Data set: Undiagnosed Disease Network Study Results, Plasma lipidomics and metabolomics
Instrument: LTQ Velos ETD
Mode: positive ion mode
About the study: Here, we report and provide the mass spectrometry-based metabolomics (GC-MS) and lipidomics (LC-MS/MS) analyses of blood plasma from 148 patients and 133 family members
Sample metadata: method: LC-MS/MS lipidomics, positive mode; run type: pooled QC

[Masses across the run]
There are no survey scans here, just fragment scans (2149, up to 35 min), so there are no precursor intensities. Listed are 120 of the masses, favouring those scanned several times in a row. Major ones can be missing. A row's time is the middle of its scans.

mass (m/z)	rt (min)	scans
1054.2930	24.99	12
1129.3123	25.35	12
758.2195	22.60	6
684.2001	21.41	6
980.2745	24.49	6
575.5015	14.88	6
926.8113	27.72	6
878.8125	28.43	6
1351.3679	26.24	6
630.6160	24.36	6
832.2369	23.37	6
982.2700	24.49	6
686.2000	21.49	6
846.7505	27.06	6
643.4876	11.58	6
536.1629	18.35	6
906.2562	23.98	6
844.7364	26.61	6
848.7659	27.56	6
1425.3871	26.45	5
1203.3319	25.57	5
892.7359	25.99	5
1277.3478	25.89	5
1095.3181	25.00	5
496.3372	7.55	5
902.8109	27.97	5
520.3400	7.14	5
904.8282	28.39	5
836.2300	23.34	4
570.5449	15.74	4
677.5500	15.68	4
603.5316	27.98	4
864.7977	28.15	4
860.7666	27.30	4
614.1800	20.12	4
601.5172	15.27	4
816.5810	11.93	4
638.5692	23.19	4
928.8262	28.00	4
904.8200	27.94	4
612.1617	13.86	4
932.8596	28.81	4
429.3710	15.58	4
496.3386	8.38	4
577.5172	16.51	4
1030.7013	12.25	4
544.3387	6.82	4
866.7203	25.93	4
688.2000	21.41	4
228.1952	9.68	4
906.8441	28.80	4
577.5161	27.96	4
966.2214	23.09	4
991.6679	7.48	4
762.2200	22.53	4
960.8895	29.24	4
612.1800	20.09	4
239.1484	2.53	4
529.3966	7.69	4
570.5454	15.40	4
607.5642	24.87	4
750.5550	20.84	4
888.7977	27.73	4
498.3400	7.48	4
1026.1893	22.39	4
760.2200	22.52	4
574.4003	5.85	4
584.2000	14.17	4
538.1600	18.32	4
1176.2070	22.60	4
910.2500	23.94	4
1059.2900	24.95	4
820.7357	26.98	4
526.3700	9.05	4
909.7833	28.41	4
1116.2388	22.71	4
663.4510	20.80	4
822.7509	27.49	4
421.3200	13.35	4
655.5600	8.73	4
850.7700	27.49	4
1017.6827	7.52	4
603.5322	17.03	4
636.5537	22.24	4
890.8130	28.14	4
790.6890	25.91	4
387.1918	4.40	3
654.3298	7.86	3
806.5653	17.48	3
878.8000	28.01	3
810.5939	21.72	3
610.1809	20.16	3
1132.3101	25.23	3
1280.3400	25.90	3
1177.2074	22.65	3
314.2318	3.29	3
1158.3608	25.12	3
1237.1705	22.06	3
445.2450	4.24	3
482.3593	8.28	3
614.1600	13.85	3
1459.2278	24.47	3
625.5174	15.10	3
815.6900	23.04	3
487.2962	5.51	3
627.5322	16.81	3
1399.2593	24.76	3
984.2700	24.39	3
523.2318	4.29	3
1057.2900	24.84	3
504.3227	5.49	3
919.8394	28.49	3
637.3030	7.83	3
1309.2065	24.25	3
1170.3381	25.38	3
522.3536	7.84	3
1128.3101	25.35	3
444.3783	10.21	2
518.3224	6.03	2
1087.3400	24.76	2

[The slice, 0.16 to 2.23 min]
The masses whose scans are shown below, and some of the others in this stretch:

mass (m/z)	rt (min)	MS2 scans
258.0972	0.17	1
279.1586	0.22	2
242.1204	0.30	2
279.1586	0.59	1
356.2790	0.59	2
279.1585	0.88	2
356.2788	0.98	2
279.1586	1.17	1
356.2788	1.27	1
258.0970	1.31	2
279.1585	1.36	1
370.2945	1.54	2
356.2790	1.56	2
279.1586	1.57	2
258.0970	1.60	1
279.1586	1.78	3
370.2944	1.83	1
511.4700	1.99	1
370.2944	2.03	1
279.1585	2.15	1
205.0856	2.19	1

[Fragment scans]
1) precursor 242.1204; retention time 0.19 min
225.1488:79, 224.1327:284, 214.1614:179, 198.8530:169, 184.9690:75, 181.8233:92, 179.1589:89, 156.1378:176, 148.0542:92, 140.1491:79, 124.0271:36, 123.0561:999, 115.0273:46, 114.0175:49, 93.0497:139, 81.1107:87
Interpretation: Tentative composition C12H20NO2S+. A better scan would help confirm this. Some main peaks are unassigned, so the spectrum may be mixed.

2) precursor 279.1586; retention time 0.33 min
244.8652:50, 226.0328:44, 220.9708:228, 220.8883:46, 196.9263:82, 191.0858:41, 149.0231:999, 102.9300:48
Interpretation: Ion C16H23O4+, likely [M+H]+ of C16H22O4; structure open. Likely class: Benzene and substituted derivatives.
Assigned peaks: 149.0231: C8H5O3+ (C8H18O lost) | 191.0858: C15H11+

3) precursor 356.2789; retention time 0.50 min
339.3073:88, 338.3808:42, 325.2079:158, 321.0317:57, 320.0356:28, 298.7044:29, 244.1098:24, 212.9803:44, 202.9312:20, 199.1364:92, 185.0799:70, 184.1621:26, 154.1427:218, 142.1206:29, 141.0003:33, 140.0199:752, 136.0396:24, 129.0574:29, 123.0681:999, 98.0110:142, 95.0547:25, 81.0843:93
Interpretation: Tentative composition C20H38NO4+. A better scan would help confirm this.

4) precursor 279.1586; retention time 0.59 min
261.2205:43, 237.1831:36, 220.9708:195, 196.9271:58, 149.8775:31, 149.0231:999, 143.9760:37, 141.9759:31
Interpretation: Ion C16H23O4+, likely [M+H]+ of C16H22O4; structure open.
Assigned peaks: 149.0231: C8H5O3+ (C8H18O lost)

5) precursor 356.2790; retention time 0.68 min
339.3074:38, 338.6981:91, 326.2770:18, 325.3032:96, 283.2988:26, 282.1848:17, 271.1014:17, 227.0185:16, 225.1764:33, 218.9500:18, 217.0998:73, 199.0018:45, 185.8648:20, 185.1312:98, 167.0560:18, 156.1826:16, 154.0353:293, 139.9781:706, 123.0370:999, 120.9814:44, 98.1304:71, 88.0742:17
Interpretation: Tentative composition C20H38NO4+. A better scan would help confirm this. Some main peaks are unassigned, so the spectrum may be mixed.

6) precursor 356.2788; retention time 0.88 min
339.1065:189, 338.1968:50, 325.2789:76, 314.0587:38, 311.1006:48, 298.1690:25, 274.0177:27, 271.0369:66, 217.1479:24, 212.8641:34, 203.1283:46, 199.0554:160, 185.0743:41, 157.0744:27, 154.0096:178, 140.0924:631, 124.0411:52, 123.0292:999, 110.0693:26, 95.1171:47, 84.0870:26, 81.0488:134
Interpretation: Tentative composition C20H38NO4+. A better scan would help confirm this. Some main peaks are unassigned, so the spectrum may be mixed.

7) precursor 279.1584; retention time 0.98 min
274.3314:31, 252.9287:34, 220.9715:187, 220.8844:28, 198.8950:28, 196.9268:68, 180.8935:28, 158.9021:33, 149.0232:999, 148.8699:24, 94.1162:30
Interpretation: Ion C16H23O4+, likely [M+H]+ of C16H22O4; structure open. Likely class: Benzene and substituted derivatives.
Assigned peaks: 149.0232: C8H5O3+ (C8H18O lost)

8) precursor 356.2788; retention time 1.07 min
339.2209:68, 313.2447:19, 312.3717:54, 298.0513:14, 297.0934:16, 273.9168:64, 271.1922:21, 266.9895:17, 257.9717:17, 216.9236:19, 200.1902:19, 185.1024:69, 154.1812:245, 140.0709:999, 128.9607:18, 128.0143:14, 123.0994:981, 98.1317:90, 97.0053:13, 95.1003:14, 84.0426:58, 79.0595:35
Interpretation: Tentative composition C20H38NO4+.

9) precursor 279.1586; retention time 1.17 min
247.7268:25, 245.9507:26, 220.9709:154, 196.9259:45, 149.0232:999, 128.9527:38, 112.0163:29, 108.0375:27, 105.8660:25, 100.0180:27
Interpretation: Ion C16H23O4+, likely [M+H]+ of C16H22O4; structure open. Likely class: Benzene and substituted derivatives.
Assigned peaks: 149.0232: C8H5O3+ (C8H18O lost)

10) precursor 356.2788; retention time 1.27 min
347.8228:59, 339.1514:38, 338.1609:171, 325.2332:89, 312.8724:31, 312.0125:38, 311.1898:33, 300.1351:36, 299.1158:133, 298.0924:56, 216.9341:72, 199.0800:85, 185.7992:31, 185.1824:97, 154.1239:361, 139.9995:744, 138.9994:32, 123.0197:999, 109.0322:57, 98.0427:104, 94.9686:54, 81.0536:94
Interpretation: Tentative composition C20H38NO4+. A better scan would help confirm this. Some main peaks are unassigned, so the spectrum may be mixed.

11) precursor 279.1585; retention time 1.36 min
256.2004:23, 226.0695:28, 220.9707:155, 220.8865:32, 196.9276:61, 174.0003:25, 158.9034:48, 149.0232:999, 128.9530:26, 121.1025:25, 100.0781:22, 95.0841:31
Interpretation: Ion C16H23O4+, likely [M+H]+ of C16H22O4; structure open. Likely class: Benzene and substituted derivatives.
Assigned peaks: 149.0232: C8H5O3+ (C8H18O lost)

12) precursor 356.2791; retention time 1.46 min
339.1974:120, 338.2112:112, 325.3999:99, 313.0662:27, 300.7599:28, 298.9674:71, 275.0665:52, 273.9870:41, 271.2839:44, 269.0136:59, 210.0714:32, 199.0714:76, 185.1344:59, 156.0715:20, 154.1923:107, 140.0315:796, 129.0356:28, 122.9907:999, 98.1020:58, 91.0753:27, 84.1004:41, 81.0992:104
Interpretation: Tentative composition C20H38NO4+. A better scan would help confirm this. Some main peaks are unassigned, so the spectrum may be mixed.

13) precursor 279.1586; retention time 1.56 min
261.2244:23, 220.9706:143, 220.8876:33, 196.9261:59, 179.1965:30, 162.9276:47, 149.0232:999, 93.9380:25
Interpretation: Ion C16H23O4+, likely [M+H]+ of C16H22O4; structure open. Likely class: Benzene and substituted derivatives.
Assigned peaks: 149.0232: C8H5O3+ (C8H18O lost)

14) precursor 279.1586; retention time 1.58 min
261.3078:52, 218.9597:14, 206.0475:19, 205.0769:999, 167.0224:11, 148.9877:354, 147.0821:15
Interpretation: Composition C16H23O4+; not identified further. A better scan would help confirm this. Some main peaks are unassigned, so the spectrum may be mixed.

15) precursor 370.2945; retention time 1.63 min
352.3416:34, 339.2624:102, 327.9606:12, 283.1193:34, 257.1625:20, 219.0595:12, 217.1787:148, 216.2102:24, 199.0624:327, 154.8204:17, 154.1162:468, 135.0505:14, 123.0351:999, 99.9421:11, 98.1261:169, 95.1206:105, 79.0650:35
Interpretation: Tentative composition C21H40NO4+. A better scan would help confirm this. Some main peaks are unassigned, so the spectrum may be mixed.

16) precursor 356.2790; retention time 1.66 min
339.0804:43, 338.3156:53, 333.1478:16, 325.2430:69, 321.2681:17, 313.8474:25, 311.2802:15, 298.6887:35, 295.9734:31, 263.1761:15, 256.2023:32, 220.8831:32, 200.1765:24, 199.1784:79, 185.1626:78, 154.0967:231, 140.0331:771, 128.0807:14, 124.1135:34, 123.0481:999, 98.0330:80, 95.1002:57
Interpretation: Tentative composition C20H38NO4+. A better scan would help confirm this. Some main peaks are unassigned, so the spectrum may be mixed.

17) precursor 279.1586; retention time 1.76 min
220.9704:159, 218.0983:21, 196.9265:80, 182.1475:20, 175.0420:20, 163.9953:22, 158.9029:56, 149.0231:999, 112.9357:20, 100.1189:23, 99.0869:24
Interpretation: Ion C16H23O4+, likely [M+H]+ of C16H22O4; structure open. Likely class: Benzene and substituted derivatives.
Assigned peaks: 149.0231: C8H5O3+ (C8H18O lost)

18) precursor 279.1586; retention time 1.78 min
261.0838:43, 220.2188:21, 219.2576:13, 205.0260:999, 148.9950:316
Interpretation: Composition C16H23O4+; not identified further. A better scan would help confirm this. Some main peaks are unassigned, so the spectrum may be mixed.

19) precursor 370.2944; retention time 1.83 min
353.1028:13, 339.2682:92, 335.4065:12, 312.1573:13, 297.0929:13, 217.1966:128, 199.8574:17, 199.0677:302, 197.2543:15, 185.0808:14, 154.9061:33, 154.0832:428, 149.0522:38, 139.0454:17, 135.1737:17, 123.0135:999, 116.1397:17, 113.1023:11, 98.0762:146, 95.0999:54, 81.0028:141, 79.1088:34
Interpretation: Tentative composition C21H40NO4+. A better scan would help confirm this. Some main peaks are unassigned, so the spectrum may be mixed.

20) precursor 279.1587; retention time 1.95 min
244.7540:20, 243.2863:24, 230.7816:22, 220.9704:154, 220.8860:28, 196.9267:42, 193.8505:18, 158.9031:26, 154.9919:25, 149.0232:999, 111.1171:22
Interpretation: Ion C16H23O4+, likely [M+H]+ of C16H22O4; structure open. Likely class: Benzene and substituted derivatives.
Assigned peaks: 149.0232: C8H5O3+ (C8H18O lost)

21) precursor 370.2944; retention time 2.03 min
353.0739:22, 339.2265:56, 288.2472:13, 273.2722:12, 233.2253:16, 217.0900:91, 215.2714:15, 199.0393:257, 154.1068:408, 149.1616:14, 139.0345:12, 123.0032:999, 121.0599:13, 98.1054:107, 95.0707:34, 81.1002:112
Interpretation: Tentative composition C21H40NO4+. A better scan would help confirm this. Some main peaks are unassigned, so the spectrum may be mixed.

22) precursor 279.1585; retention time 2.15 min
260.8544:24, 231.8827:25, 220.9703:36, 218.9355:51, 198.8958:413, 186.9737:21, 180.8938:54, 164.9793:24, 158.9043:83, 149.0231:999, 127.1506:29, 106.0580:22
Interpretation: Ion C16H23O4+, likely [M+H]+ of C16H22O4; structure open. Likely class: Benzene and substituted derivatives.
Assigned peaks: 149.0231: C8H5O3+ (C8H18O lost)
Possible structures for C16H22O4 [M+H]+ (probability): Octyl hydrogen phthalate, CCCCCCCCOC(=O)c1ccccc1C(=O)O: 4% | Dibutyl phthalate, CCCCOC(=O)c1ccccc1C(=O)OCCCC: 3% | Diisobutyl phthalate, CC(C)COC(=O)c1ccccc1C(=O)OCC(C)C: 3% | not listed: 90%

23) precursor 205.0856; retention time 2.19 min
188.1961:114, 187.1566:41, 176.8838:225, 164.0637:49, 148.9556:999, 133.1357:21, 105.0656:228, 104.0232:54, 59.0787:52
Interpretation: Tentative composition C12H13O3+. May be an in-source fragment. Some main peaks are unassigned, so the spectrum may be mixed.

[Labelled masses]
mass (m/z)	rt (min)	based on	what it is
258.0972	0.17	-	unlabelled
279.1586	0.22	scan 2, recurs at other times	probably C16H22O4 [M+H]+ (perhaps background, or a peak's tail)
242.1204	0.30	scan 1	tentatively C12H20NO2S+ (the spectrum may be mixed)
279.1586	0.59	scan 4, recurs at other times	probably C16H22O4 [M+H]+ (perhaps background, or a peak's tail)
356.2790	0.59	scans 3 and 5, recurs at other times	tentatively C20H38NO4+ (perhaps background, or a peak's tail)
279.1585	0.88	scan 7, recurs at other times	probably C16H22O4 [M+H]+ (perhaps background, or a peak's tail)
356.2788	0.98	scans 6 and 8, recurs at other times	tentatively C20H38NO4+ (the spectrum may be mixed) (perhaps background, or a peak's tail)
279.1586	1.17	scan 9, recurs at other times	probably C16H22O4 [M+H]+ (perhaps background, or a peak's tail)
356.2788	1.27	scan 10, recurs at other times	tentatively C20H38NO4+ (the spectrum may be mixed) (perhaps background, or a peak's tail)
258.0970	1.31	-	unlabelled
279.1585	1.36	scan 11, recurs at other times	probably C16H22O4 [M+H]+ (perhaps background, or a peak's tail)
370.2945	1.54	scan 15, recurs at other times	tentatively C21H40NO4+ (the spectrum may be mixed) (perhaps background, or a peak's tail)
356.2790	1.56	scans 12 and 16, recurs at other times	tentatively C20H38NO4+ (the spectrum may be mixed) (perhaps background, or a peak's tail)
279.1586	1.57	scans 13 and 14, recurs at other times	probably C16H22O4 [M+H]+ (perhaps background, or a peak's tail)
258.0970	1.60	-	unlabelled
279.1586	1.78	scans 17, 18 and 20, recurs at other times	probably C16H22O4 [M+H]+ (perhaps background, or a peak's tail)
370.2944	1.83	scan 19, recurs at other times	tentatively C21H40NO4+ (the spectrum may be mixed) (perhaps background, or a peak's tail)
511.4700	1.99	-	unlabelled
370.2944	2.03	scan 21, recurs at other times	tentatively C21H40NO4+ (the spectrum may be mixed) (perhaps background, or a peak's tail)
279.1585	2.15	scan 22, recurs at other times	probably C16H22O4 [M+H]+ (perhaps background, or a peak's tail)
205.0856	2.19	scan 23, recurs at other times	tentatively C12H13O3+ (the spectrum may be mixed) (perhaps background, or a peak's tail)